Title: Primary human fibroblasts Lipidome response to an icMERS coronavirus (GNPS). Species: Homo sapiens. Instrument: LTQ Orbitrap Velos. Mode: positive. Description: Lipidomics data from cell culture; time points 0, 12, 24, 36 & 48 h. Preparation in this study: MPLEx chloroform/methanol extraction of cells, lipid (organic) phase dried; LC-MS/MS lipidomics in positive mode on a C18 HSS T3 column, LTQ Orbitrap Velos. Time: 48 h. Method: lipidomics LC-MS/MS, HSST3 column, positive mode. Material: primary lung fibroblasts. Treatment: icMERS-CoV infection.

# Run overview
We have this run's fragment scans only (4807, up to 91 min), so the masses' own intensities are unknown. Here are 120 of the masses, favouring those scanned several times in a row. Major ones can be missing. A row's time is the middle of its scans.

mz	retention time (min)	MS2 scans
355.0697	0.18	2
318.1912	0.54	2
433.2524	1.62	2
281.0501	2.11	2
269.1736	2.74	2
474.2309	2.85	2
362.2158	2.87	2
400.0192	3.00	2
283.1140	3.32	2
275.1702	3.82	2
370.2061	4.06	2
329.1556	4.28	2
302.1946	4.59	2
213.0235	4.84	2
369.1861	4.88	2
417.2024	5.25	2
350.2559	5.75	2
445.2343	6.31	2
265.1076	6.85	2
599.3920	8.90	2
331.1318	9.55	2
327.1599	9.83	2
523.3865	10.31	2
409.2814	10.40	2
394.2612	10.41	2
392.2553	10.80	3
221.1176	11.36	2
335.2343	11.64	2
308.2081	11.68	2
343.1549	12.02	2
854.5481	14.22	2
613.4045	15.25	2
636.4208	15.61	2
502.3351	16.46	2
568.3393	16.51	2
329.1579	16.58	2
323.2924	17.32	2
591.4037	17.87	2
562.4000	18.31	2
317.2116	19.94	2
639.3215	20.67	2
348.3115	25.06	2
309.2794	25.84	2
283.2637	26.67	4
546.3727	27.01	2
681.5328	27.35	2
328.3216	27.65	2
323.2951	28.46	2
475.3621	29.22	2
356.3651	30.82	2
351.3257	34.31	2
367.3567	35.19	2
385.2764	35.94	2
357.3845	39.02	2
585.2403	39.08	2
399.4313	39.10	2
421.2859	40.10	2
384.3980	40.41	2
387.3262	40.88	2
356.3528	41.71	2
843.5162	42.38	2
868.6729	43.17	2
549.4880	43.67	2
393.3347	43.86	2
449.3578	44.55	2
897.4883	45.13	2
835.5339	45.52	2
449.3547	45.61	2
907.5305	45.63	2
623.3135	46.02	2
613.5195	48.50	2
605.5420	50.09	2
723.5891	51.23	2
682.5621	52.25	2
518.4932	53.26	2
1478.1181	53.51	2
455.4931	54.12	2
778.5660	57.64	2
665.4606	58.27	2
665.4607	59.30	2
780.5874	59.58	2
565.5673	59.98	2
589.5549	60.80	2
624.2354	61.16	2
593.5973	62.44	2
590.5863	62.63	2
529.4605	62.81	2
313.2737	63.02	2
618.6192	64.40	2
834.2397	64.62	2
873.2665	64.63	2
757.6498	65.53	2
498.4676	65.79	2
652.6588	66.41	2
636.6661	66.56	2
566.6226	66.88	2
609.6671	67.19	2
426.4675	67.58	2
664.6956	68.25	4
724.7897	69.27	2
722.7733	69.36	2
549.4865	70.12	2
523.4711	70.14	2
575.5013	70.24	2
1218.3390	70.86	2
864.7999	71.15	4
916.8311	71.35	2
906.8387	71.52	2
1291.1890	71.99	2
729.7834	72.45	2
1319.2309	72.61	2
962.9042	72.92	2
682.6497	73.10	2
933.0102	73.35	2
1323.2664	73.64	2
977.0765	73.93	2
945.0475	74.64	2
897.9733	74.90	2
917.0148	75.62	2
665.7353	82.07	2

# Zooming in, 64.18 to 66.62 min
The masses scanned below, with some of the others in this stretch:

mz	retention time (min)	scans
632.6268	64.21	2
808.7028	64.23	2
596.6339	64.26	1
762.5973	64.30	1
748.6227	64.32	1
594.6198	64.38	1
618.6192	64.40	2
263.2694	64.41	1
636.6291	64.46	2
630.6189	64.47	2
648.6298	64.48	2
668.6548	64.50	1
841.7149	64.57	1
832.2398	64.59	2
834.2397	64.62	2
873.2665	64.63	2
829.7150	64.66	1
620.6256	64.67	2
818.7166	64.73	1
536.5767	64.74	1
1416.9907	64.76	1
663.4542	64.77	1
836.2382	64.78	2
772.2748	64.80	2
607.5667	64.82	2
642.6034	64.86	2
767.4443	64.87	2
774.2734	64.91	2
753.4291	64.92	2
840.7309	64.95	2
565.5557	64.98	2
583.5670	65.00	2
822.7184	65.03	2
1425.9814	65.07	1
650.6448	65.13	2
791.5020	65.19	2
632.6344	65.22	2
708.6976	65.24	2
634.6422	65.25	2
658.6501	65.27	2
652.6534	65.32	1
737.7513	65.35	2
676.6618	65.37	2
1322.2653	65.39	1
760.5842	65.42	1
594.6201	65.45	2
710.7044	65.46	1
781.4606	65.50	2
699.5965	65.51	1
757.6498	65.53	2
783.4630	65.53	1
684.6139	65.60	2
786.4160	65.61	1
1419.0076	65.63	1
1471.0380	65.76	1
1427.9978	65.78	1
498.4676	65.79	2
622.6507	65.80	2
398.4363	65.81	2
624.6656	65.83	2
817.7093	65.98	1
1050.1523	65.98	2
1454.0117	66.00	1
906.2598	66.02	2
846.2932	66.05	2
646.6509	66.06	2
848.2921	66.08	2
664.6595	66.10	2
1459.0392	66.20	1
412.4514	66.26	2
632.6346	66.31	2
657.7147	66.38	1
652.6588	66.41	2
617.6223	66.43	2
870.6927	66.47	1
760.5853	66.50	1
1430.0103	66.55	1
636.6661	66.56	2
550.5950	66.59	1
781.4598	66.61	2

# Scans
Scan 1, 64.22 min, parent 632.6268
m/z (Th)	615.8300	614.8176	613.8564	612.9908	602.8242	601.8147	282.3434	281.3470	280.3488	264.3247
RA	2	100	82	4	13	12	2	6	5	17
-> Tentative composition C42H80NO2+. What was isolated is the M+2 isotope of that ion.

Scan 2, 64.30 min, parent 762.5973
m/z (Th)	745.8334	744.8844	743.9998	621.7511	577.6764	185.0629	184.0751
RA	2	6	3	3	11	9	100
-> Level 3: PC 34:0 | C42H84NO8P | [M+H]+.
Annotated peaks: 184.0751 C12H10NO+

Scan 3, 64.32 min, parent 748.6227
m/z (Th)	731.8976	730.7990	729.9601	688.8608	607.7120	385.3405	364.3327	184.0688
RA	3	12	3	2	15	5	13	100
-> The ion is C42H87NO7P+. Some main peaks are unassigned, so the spectrum may be mixed.

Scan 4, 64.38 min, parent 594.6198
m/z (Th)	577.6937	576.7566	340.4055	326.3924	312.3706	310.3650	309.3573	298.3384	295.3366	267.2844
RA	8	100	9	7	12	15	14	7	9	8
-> The ion is C39H80NO2+. A better scan would help confirm this. Some main peaks are unassigned, so the spectrum may be mixed.

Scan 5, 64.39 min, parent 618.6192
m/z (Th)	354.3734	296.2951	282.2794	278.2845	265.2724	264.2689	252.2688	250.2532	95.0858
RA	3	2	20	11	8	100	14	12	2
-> [M+H-H2O]+ of Cer 18:1;O2/23:0, C41H81NO3 (rule-based lipid annotation).
Annotated peaks: 250.2532 C17H32N+; 252.2688 C17H34N+; 264.2689 C18H34N+; 278.2845 C19H36N+; 282.2794 C18H36NO+

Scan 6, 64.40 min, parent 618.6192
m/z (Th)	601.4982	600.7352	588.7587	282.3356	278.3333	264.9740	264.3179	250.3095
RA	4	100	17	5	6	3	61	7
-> The ion is C41H80NO2+. A better scan would help confirm this. Some main peaks are unassigned, so the spectrum may be mixed.

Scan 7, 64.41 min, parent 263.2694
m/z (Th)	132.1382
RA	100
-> Tentative composition C14H35N2O2+.
Annotated peaks: 132.1382 C7H18NO+

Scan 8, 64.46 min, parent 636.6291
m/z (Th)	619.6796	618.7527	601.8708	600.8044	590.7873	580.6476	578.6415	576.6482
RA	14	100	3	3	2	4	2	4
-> Elutes with scan 5, and together they fit one molecule, C41H81NO3, as [M+H-H2O]+ there and [M+H]+ here. So this ion is probably C41H82NO3+.

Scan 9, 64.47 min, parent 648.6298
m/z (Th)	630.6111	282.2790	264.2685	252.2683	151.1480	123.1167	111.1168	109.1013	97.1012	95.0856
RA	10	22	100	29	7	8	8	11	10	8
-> The fragments point to ceramide: Cer 18:1;O2/24:1, C42H81NO3, [M+H]+. Double-bond positions are not determined.
Annotated peaks: 95.0856 C7H11+; 97.1012 C7H13+; 109.1013 C8H13+; 111.1168 C8H15+; 123.1167 C9H15+; 151.1480 C11H19+; 252.2683 C17H34N+; 264.2685 C18H34N+; 282.2790 C18H36NO+

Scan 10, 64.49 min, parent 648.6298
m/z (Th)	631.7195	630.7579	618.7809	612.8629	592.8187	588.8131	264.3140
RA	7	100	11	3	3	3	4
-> Tentative composition C42H82NO3+. Some main peaks are unassigned, so the spectrum may be mixed.

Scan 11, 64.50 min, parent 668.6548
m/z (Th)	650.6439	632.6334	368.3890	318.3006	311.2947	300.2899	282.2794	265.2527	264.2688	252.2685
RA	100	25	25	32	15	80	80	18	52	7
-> Likely the lipid Cer 42:0;O3 (C42H85NO4, [M+H]+).
Annotated peaks: 252.2685 C17H34N+; 264.2688 C18H34N+; 265.2527 C18H33O+; 282.2794 C18H36NO+; 300.2899 C18H38NO2+; 311.2947 C20H39O2+; 318.3006 C18H40NO3+; 368.3890 C24H50NO+; 632.6334 C42H82NO2+; 650.6439 C42H84NO3+

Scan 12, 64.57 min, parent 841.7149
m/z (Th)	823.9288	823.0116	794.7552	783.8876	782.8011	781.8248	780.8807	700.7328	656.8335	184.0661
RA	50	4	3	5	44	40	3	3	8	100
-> Tentative composition C49H98N2O6P+. A better scan would help confirm this. Some main peaks are unassigned, so the spectrum may be mixed.

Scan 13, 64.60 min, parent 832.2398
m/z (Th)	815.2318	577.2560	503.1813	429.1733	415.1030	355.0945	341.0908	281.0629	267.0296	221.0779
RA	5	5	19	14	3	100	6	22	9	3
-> Reads as siloxane background ion. A better scan would help confirm this.

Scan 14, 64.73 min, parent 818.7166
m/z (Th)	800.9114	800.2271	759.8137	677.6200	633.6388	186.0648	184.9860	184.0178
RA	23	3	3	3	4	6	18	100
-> Tentative composition C46H97N3O6P+. A better scan would help confirm this.

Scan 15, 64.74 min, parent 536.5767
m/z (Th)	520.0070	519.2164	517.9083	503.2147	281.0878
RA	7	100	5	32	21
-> Tentative composition C36H74NO+. A better scan would help confirm this.

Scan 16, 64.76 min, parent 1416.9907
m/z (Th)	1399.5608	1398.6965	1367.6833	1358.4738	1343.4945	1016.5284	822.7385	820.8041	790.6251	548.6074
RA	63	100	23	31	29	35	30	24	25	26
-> Tentative composition C77H144NO17P2+. Some main peaks are unassigned, so the spectrum may be mixed.

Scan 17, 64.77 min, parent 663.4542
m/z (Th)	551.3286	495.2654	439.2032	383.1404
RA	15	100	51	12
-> Likely Tris(2,4-di-tert-butylphenyl)phosphate, CC(C)(C)c1ccc(OP(=O)(Oc2ccc(C(C)(C)C)cc2C(C)(C)C)Oc2ccc(C(C)(C)C)cc2C(C)(C)C)c(C(C)(C)C)c1 or a close isomer (C42H63O4P, [M+H]+). Class: Organic phosphoric acids and derivatives.
Annotated peaks: 383.1404 C22H24O4P+; 439.2032 C26H32O4P+; 495.2654 C30H40O4P+; 551.3286 C34H48O4P+
Possible structures for C42H63O4P [M+H]+ (probability): 43% Tris(2,4-di-tert-butylphenyl)phosphate, CC(C)(C)c1ccc(OP(=O)(Oc2ccc(C(C)(C)C)cc2C(C)(C)C)Oc2ccc(C(C)(C)C)cc2C(C)(C)C)c(C(C)(C)C)c1; 3% tris(3,5-ditert-butylphenyl) phosphate, CC(C)(C)c1cc(OP(=O)(Oc2cc(C(C)(C)C)cc(C(C)(C)C)c2)Oc2cc(C(C)(C)C)cc(C(C)(C)C)c2)cc(C(C)(C)C)c1; 54% something else

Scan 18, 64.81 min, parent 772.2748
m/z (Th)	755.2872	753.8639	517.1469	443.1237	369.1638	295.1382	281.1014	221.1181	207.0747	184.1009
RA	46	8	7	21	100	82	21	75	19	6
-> Reads as siloxane background ion. A better scan would help confirm this.

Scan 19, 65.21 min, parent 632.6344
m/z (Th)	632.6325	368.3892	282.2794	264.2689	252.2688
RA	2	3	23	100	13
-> Level 3: Cer 18:1;O2/24:0 | C42H83NO3 | [M+H-H2O]+.
Annotated peaks: 252.2688 C17H34N+; 264.2689 C18H34N+; 282.2794 C18H36NO+; 632.6325 C42H82NO2+ precursor

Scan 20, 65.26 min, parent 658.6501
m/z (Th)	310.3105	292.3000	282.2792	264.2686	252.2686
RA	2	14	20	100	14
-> Cer 18:1;O2/26:1, C44H85NO3, [M+H-H2O]+; ceramide by its class-specific fragments.
Annotated peaks: 252.2686 C17H34N+; 264.2686 C18H34N+; 282.2792 C18H36NO+; 292.3000 C20H38N+

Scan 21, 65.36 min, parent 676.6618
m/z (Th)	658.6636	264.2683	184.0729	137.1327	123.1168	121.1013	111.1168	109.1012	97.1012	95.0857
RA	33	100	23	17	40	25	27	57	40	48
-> Level 3: Cer 18:1;O2/26:1 | C44H85NO3 | [M+H]+.
Annotated peaks: 95.0857 C7H11+; 97.1012 C7H13+; 109.1012 C8H13+; 111.1168 C8H15+; 121.1013 C9H13+; 123.1168 C9H15+; 137.1327 C10H17+; 264.2683 C18H34N+

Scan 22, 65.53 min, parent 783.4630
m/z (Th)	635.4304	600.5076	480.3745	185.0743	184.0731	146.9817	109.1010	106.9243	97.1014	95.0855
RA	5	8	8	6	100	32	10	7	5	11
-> Small ions: 109.1010 C8H13+, 97.1014 C7H13+, 95.0855 C7H11+.

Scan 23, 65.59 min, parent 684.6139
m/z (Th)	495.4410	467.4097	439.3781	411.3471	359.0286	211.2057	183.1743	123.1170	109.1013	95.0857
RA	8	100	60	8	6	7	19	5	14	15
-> Lipid: TG 38:0 (C41H78O6, [M+NH4]+).
Annotated peaks: 95.0857 C7H11+; 109.1013 C8H13+; 123.1170 C9H15+; 183.1743 C12H23O+; 211.2057 C14H27O+; 411.3471 C25H47O4+; 439.3781 C27H51O4+; 467.4097 C29H55O4+; 495.4410 C31H59O4+

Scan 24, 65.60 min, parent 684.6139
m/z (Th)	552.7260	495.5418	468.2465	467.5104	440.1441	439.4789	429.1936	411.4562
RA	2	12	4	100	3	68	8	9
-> The ion is C41H82NO6+. A better scan would help confirm this.

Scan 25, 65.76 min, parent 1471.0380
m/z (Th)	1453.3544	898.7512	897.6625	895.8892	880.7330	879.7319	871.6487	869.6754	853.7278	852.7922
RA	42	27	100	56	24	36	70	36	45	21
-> Tentative composition C81H150NO17P2+. Some main peaks are unassigned, so the spectrum may be mixed.

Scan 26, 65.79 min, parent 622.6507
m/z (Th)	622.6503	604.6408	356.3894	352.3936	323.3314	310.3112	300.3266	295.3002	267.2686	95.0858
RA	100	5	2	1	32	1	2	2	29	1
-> Tentative composition C41H84NO2+.
Annotated peaks: 267.2686 C18H35O+; 295.3002 C20H39O+; 300.3266 C19H42NO+; 310.3112 C20H40NO+; 323.3314 C22H43O+; 352.3936 C24H50N+; 356.3894 C23H50NO+; 604.6408 C41H82NO+; 622.6503 C41H84NO2+ precursor

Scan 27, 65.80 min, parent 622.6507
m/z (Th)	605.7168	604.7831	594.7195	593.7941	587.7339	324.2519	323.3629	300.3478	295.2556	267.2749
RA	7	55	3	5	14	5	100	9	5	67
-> Tentative composition C41H84NO2+. A better scan would help confirm this.

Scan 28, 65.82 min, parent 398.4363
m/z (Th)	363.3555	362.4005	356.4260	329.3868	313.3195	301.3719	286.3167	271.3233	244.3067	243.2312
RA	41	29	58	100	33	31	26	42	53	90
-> The ion is C26H56NO+. A better scan would help confirm this. Some main peaks are unassigned, so the spectrum may be mixed.

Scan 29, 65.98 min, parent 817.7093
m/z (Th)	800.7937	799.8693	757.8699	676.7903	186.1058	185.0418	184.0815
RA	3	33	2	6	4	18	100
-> Tentative composition C47H96N2O6P+. What was isolated is the M+2 isotope of that ion.

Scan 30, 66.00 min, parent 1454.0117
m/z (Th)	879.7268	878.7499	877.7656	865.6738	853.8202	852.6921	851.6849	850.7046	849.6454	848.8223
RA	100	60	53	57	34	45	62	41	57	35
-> Tentative composition C81H147O17P2+. Another ion of the same compound would help confirm this. Some main peaks are unassigned, so the spectrum may be mixed.

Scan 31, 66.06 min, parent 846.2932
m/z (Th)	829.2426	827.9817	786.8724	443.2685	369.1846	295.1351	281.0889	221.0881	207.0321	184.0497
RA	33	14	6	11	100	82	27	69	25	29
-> Reads as siloxane background ion. A better scan would help confirm this.

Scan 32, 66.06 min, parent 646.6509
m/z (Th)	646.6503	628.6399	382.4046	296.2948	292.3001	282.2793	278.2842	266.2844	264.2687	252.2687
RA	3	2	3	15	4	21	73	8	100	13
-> Lipid: Cer 43:1;O2 (C43H85NO3, [M+H-H2O]+).
Annotated peaks: 252.2687 C17H34N+; 264.2687 C18H34N+; 266.2844 C18H36N+; 278.2842 C19H36N+; 282.2793 C18H36NO+; 296.2948 C19H38NO+; 646.6503 C43H84NO2+ precursor

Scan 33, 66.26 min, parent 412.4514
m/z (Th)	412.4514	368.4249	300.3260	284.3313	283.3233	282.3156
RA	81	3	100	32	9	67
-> Likely formula C27H58NO ([M]+, ion C27H58NO+). Class: Organonitrogen compounds.
Annotated peaks: 282.3156 C19H40N+; 284.3313 C19H42N+; 300.3260 C19H42NO+; 412.4514 C27H58NO+ precursor

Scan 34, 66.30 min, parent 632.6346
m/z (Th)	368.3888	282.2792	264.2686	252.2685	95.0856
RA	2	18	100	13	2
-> The fragments point to ceramide: Cer 18:1;O2/24:0, C42H83NO3, [M+H-H2O]+.
Annotated peaks: 252.2685 C17H34N+; 264.2686 C18H34N+; 282.2792 C18H36NO+

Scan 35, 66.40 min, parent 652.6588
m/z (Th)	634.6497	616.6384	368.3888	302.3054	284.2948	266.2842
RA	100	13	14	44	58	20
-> [M+H]+ of Cer 42:0;O2, C42H85NO3; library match, given at the level the spectrum supports. Class: ceramide.
Annotated peaks: 266.2842 C18H36N+; 284.2948 C18H38NO+; 302.3054 C18H40NO2+; 368.3888 C24H50NO+; 616.6384 C42H82NO+; 634.6497 C42H84NO2+

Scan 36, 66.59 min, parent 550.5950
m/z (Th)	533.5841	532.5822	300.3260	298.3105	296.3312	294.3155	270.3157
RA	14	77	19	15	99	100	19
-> The ion is C37H76NO+.
Annotated peaks: 270.3157 C18H40N+; 294.3155 C20H40N+; 296.3312 C20H42N+; 298.3105 C19H40NO+; 300.3260 C19H42NO+; 532.5822 C37H74N+

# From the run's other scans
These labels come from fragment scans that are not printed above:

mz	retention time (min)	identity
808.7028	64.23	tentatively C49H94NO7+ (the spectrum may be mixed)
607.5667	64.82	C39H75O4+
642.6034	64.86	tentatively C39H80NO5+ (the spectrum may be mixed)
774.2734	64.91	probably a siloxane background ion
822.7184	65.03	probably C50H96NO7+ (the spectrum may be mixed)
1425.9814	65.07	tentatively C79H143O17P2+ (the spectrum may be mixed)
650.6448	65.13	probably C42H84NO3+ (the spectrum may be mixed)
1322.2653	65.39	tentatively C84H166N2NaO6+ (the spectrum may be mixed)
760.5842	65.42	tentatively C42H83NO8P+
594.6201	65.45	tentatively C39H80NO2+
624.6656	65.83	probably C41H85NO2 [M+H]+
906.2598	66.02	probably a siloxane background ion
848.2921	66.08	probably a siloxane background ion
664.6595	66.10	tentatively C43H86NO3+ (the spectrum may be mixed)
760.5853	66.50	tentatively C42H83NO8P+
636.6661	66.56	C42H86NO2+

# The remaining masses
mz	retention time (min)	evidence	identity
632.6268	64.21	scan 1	perhaps an isotope peak of C42H80NO2+
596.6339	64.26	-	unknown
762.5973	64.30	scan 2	PC 34:0, C42H84NO8P [M+H]+
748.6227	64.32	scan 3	probably C42H87NO7P+ (the spectrum may be mixed)
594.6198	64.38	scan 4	probably C39H80NO2+ (the spectrum may be mixed)
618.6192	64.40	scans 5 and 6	Cer 18:1;O2/23:0, C41H81NO3 [M+H-H2O]+
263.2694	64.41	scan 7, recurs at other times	tentatively C14H35N2O2+ (perhaps background, or a peak's tail)
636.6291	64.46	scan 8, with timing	probably [M+H]+ of the molecule that gives 618.6192 (Cer 18:1;O2/23:0)
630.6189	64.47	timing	probably [M+H-H2O]+ of the molecule that gives 648.6298 (Cer 18:1;O2/24:1)
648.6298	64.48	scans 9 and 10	Cer 18:1;O2/24:1, C42H81NO3 [M+H]+
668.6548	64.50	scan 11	likely Cer 42:0;O3, C42H85NO4 [M+H]+
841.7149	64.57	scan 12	tentatively C49H98N2O6P+ (the spectrum may be mixed)
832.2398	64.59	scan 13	probably a siloxane background ion
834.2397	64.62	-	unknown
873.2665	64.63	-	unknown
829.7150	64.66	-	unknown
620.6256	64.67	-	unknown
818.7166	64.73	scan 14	tentatively C46H97N3O6P+
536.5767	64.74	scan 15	tentatively C36H74NO+
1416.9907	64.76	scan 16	tentatively C77H144NO17P2+ (the spectrum may be mixed)
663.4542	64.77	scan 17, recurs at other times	likely Tris(2,4-di-tert-butylphenyl)phosphate or an isomer, C42H63O4P [M+H]+, usually a lab contaminant (perhaps background, or a peak's tail)
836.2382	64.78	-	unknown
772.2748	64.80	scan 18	probably a siloxane background ion
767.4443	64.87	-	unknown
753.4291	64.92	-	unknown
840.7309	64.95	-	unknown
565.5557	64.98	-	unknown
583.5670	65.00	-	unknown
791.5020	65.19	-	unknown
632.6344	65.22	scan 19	Cer 18:1;O2/24:0, C42H83NO3 [M+H-H2O]+
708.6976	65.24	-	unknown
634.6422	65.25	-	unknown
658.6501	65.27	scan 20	Cer 18:1;O2/26:1, C44H85NO3 [M+H-H2O]+
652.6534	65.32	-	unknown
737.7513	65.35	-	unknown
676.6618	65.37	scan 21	Cer 18:1;O2/26:1, C44H85NO3 [M+H]+
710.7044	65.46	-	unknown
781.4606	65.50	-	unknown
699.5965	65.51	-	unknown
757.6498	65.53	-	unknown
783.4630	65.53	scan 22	unknown
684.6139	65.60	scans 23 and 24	TG 38:0, C41H78O6 [M+NH4]+
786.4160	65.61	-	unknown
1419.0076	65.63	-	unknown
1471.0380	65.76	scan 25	tentatively C81H150NO17P2+ (the spectrum may be mixed)
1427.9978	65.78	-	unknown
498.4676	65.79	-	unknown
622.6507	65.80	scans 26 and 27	tentatively C41H84NO2+
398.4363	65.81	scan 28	probably C26H56NO+ (the spectrum may be mixed)
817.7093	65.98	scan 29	perhaps an isotope peak of C47H96N2O6P+
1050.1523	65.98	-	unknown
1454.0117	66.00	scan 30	tentatively C81H147O17P2+ (the spectrum may be mixed)
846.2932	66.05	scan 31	probably a siloxane background ion
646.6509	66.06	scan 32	Cer 43:1;O2, C43H85NO3 [M+H-H2O]+
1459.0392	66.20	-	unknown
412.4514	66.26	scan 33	probably C27H58NO [M]+
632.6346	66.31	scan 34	Cer 18:1;O2/24:0, C42H83NO3 [M+H-H2O]+
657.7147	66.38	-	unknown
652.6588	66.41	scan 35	putatively Cer 42:0;O2, C42H85NO3 [M+H]+
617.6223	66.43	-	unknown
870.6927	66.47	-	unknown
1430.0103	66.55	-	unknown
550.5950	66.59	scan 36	C37H76NO+
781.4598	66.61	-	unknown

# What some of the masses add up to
- At 64.40 min, 2 masses probably come from one molecule, Cer 18:1;O2/23:0 (C41H81NO3): 618.6192 [M+H-H2O]+ and 636.6291 [M+H]+.
- At 64.48 min, 2 masses probably come from one molecule, Cer 18:1;O2/24:1 (C42H81NO3): 648.6298 [M+H]+ and 630.6189 [M+H-H2O]+.